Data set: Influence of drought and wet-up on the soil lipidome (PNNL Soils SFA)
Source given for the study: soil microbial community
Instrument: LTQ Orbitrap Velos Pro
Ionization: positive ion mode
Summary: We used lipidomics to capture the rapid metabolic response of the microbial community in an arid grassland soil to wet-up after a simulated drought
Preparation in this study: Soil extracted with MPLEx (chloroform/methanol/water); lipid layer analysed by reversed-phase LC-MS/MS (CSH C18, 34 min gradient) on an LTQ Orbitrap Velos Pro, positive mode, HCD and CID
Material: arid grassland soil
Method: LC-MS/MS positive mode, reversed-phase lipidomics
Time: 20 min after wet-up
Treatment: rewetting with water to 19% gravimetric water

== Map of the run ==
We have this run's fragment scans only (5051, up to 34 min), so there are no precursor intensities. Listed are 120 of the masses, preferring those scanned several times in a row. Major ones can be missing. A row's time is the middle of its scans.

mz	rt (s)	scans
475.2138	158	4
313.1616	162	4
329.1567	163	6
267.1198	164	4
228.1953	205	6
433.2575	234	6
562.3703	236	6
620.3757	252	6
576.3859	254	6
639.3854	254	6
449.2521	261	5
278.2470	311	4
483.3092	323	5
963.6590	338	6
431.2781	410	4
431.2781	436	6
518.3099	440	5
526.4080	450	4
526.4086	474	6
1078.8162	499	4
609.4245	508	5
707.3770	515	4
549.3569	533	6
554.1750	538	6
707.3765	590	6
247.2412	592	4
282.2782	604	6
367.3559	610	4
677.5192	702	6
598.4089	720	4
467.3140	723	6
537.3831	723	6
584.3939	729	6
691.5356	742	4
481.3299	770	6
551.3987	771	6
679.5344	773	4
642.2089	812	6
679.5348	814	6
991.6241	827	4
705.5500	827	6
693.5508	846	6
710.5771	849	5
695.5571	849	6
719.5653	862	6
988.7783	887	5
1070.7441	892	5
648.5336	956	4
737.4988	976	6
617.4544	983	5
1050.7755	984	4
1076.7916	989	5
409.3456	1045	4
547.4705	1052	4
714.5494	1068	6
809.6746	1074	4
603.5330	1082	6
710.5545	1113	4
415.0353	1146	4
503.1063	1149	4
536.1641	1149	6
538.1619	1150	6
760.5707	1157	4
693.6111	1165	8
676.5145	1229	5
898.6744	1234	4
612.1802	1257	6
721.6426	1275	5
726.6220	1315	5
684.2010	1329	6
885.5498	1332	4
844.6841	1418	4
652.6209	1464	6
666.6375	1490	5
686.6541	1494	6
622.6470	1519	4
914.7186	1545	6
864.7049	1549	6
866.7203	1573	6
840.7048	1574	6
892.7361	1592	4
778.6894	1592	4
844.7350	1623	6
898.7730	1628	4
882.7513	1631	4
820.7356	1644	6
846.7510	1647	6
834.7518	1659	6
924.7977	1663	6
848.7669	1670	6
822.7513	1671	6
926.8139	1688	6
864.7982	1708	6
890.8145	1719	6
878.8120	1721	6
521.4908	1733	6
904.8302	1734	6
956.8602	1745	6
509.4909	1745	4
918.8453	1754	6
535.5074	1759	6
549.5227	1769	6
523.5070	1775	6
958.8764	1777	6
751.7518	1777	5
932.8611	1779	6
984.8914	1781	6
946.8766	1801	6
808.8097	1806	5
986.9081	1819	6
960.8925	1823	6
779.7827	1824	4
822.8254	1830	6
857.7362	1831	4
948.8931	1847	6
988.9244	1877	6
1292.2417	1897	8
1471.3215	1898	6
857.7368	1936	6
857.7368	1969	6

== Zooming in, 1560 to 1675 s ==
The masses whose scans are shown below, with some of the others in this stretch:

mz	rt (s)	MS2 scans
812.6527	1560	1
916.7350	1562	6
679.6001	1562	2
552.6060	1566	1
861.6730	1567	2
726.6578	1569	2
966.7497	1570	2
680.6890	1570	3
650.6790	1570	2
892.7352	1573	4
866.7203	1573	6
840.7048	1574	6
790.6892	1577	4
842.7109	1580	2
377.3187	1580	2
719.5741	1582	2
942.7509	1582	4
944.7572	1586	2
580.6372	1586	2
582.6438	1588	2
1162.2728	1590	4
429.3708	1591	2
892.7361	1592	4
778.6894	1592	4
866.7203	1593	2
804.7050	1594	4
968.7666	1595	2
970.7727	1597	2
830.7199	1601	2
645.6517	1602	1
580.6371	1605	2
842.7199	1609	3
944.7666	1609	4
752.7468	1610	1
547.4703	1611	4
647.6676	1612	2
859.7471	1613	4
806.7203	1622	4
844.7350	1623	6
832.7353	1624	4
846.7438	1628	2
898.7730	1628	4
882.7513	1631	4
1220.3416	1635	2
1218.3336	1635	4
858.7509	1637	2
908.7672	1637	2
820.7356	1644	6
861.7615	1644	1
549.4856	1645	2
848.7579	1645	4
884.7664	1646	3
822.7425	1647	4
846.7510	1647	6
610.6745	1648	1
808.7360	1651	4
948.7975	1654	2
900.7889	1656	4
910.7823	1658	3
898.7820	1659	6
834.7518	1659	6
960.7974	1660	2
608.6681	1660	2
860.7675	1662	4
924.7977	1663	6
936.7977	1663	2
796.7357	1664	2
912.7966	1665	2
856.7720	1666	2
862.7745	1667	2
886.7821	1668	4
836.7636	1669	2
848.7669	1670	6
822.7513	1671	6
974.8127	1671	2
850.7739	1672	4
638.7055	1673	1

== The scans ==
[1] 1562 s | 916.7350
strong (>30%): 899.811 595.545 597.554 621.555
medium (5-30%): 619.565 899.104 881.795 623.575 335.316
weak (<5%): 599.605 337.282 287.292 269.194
Best ion formula, uncertain: C59H98NO6+.

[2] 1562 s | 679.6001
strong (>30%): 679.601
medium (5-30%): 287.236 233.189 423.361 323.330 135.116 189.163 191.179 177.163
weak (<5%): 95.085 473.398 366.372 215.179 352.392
[M+H]+ of C46H78O3; a weak lead is CCCCCCCCCCCCCCCC(=O)OC1CCC2(C)C(CCC3(C)C2C(=O)C=C2C4C(C)C(C)CCC4(C)CCC23C)C1(C)C or something close to it. (p = 0.51).
Peaks:
m/z 95.085 C7H11+
m/z 135.116 C10H15+
m/z 177.163 C13H21+
m/z 189.163 C14H21+
m/z 191.179 C14H23+
m/z 215.179 C16H23+
m/z 233.189 C16H25O+
m/z 287.236 C20H31O+
m/z 323.330 C22H43O+
m/z 423.361 C30H47O+
m/z 473.398 C31H53O3+
m/z 679.601 C46H79O3+ (precursor)

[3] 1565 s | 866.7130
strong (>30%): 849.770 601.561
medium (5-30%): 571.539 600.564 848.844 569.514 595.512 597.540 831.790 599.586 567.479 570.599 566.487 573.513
Best ion formula, uncertain: C55H94NO6+. The selected precursor is its M+2 isotope peak.

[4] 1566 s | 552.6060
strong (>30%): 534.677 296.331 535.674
Best ion formula, uncertain: C37H78NO+. This scan alone may not settle the call.

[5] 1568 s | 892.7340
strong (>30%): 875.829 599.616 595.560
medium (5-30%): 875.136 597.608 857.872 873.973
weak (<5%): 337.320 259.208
Best ion formula, uncertain: C57H98NO6+. Some main peaks are unassigned, so the spectrum may be mixed.

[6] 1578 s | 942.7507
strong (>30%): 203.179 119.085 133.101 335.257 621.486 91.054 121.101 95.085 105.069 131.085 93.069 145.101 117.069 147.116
Lipid: TG 58:11 (C61H96O6, [M+NH4]+).
Peaks:
m/z 91.054 C7H7+
m/z 93.069 C7H9+
m/z 95.085 C7H11+
m/z 105.069 C8H9+
m/z 117.069 C9H9+
m/z 119.085 C9H11+
m/z 121.101 C9H13+
m/z 131.085 C10H11+
m/z 133.101 C10H13+
m/z 145.101 C11H13+
m/z 147.116 C11H15+
m/z 203.179 C15H23+
m/z 335.257 C21H35O3+
m/z 621.486 C41H65O4+

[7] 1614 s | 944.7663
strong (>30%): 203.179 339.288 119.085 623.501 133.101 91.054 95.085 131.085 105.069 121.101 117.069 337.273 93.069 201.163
Lipid: TG 58:10 (C61H98O6, [M+NH4]+).
Peaks:
m/z 91.054 C7H7+
m/z 93.069 C7H9+
m/z 95.085 C7H11+
m/z 105.069 C8H9+
m/z 117.069 C9H9+
m/z 119.085 C9H11+
m/z 121.101 C9H13+
m/z 131.085 C10H11+
m/z 133.101 C10H13+
m/z 201.163 C15H21+
m/z 203.179 C15H23+
m/z 337.273 C21H37O3+
m/z 339.288 C21H39O3+
m/z 623.501 C41H67O4+

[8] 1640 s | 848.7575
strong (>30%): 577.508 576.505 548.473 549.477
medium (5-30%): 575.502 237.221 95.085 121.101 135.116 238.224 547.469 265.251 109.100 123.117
Best ion formula, uncertain: C53H100NO6+. The selected precursor is its M+2 isotope peak.

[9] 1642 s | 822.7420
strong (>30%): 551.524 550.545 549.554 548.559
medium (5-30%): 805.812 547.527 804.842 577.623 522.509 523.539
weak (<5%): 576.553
Ion formula C51H98NO6+; adduct and structure open. The selected precursor is its M+2 isotope peak.

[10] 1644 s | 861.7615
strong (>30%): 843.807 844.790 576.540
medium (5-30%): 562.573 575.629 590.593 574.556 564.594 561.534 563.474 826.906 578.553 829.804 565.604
Best ion formula, uncertain: C53H101N2O6+. This ion alone may not settle the call.

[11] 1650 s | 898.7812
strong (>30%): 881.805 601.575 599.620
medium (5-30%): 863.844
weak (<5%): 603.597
Best ion formula, uncertain: C57H104NO6+. This scan alone may not settle the call.

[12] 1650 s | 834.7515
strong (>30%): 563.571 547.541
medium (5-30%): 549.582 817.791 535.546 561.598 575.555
Best ion formula, uncertain: C52H100NO6+. This scan alone may not settle the call.

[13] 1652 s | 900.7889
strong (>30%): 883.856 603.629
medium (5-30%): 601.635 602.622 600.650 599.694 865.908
Ion formula C57H104NO6+; adduct and structure open. The selected precursor is its M+2 isotope peak.

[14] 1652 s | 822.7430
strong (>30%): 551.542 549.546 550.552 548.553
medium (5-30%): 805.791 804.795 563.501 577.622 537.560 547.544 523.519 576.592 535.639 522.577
Ion formula C51H98NO6+; adduct and structure open. (p = 0.90) Likely class: Glycerolipids. The selected precursor is its M+2 isotope peak.

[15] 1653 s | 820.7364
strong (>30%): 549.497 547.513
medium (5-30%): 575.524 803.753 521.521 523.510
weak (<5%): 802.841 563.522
Best ion formula, uncertain: C51H98NO6+.

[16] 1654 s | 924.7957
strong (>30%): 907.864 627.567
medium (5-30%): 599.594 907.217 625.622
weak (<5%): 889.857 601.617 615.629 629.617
Best ion formula, uncertain: C59H106NO6+. This scan alone may not settle the call. Some main peaks are unassigned, so the spectrum may be mixed.

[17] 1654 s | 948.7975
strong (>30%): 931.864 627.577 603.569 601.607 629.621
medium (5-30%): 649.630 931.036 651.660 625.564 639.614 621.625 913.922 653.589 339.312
Best ion formula, uncertain: C61H106NO6+.

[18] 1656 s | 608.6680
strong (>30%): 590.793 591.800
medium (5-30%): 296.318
Best ion formula, uncertain: C41H86NO+. This scan alone may not settle the call.

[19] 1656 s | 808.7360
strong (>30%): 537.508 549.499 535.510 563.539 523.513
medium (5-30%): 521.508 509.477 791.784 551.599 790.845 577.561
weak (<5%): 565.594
Best ion formula, uncertain: C50H98NO6+.

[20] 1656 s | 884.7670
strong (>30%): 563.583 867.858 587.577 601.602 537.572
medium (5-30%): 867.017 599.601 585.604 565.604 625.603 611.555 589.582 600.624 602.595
Best ion formula, uncertain: C56H102NO6+.

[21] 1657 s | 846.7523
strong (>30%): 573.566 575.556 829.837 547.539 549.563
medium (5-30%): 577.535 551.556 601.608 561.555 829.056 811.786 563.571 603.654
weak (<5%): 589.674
Best ion formula, uncertain: C53H100NO6+. This scan alone may not settle the call.

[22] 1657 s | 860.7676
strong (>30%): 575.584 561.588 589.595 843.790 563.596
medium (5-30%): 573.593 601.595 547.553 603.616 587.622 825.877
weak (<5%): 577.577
Best ion formula, uncertain: C54H102NO6+. This scan alone may not settle the call.

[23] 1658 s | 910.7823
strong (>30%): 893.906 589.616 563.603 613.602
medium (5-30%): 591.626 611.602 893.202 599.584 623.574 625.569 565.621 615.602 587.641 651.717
Best ion formula, uncertain: C58H104NO6+.

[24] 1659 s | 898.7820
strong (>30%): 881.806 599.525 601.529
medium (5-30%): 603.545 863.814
Best ion formula, uncertain: C57H104NO6+. This scan alone may not settle the call.

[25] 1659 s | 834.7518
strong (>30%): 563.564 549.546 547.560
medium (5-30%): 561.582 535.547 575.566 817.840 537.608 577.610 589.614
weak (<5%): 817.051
Best ion formula, uncertain: C52H100NO6+.

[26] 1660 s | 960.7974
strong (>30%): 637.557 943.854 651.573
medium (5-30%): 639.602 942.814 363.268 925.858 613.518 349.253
Best ion formula, uncertain: C62H106NO6+. (p = 0.89). Likely class: Glycerolipids.
Peaks:
m/z 363.268 C26H35O+
m/z 613.518 C40H69O4+
m/z 637.557 C46H71N+•
m/z 651.573 C47H73N+•

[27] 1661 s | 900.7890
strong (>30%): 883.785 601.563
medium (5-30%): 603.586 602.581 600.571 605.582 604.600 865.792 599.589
Best ion formula, uncertain: C57H104NO6+. The selected precursor is its M+2 isotope peak.

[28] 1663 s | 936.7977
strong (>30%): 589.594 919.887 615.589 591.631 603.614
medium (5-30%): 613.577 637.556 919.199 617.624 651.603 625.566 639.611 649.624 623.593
Best ion formula, uncertain: C60H106NO6+.

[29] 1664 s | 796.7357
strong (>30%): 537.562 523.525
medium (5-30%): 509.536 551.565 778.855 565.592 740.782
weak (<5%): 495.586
Ion formula C49H98NO6+; adduct and structure open. This scan alone may not settle the call.

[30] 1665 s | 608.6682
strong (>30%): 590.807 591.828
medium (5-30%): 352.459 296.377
Best ion formula, uncertain: C41H86NO+. This scan alone may not settle the call.

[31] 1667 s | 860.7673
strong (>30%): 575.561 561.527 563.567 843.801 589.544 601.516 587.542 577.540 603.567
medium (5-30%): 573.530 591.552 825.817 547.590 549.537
Best ion formula, uncertain: C54H102NO6+.

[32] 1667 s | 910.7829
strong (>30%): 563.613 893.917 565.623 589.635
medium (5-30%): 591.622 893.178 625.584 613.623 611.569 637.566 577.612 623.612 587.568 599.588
Best ion formula, uncertain: C58H104NO6+.

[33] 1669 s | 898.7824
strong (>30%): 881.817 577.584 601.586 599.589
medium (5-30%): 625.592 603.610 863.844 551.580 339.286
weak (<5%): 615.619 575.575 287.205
Best ion formula, uncertain: C57H104NO6+. This scan alone may not settle the call.

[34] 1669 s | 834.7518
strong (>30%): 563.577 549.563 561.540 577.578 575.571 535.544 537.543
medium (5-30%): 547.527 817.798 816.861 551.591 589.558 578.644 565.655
Best ion formula, uncertain: C52H100NO6+.

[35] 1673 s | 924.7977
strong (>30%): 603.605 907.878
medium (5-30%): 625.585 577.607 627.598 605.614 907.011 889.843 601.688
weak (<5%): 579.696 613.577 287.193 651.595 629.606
Best ion formula, uncertain: C59H106NO6+.

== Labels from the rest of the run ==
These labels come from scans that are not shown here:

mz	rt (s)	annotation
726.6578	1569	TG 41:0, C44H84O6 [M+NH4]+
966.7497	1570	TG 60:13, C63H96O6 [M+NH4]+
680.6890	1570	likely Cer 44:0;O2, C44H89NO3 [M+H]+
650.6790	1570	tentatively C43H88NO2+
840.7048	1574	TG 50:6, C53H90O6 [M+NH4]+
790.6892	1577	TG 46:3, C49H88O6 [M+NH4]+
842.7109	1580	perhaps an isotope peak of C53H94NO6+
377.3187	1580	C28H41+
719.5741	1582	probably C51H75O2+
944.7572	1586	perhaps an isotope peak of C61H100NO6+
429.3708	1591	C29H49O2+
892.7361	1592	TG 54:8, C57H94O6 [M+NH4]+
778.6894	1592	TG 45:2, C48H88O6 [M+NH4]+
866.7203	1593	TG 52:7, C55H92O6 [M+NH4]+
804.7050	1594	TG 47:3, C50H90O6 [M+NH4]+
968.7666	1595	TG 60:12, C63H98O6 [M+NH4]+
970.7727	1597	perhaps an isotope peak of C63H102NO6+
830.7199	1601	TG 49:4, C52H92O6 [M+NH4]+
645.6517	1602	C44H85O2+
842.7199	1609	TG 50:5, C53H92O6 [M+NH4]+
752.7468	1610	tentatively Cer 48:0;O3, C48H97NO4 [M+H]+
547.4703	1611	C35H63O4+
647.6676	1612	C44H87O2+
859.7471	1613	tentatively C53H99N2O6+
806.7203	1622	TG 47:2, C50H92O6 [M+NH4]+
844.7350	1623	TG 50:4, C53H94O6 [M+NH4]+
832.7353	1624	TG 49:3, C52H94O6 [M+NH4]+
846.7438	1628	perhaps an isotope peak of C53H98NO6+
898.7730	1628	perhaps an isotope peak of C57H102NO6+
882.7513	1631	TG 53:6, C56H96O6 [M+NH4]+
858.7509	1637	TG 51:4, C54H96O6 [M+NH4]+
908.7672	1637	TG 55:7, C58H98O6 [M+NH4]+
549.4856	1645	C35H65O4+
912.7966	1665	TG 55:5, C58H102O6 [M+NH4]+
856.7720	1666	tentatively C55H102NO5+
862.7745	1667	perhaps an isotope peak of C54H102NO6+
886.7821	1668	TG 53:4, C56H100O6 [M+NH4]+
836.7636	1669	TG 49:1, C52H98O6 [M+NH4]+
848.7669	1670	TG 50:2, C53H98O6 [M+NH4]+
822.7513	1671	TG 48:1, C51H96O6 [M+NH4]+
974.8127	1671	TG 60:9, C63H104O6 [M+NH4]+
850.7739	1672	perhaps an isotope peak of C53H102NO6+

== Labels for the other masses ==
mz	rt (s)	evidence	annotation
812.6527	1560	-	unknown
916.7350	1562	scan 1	tentatively C59H98NO6+
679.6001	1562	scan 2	tentatively CCCCCCCCCCCCCCCC(=O)OC1CCC2(C)C(CCC3(C)C2C(=O)C=C2C4C(C)C(C)CCC4(C)CCC23C)C1(C)C or an isomer, C46H78O3 [M+H]+
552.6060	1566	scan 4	tentatively C37H78NO+
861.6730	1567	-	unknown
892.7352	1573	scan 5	tentatively C57H98NO6+ (the spectrum may be mixed)
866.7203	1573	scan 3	perhaps an isotope peak of C55H94NO6+
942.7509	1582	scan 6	TG 58:11, C61H96O6 [M+NH4]+
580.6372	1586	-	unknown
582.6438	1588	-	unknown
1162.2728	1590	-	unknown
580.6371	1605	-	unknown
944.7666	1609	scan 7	TG 58:10, C61H98O6 [M+NH4]+
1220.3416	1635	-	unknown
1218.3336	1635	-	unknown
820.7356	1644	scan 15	tentatively C51H98NO6+
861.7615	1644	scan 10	tentatively C53H101N2O6+
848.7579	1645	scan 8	perhaps an isotope peak of C53H100NO6+
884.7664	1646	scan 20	tentatively C56H102NO6+
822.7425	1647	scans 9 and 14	perhaps an isotope peak of C51H98NO6+
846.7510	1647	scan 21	tentatively C53H100NO6+
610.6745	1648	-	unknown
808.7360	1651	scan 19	tentatively C50H98NO6+
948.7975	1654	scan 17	tentatively C61H106NO6+
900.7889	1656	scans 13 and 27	perhaps an isotope peak of C57H104NO6+
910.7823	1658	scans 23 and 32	tentatively C58H104NO6+
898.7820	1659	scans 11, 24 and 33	tentatively C57H104NO6+
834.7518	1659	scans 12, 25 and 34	tentatively C52H100NO6+
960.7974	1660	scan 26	tentatively C62H106NO6+
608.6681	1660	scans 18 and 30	tentatively C41H86NO+
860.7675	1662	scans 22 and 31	tentatively C54H102NO6+
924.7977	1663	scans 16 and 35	tentatively C59H106NO6+ (the spectrum may be mixed)
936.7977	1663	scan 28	tentatively C60H106NO6+
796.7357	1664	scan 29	probably C49H98NO6+
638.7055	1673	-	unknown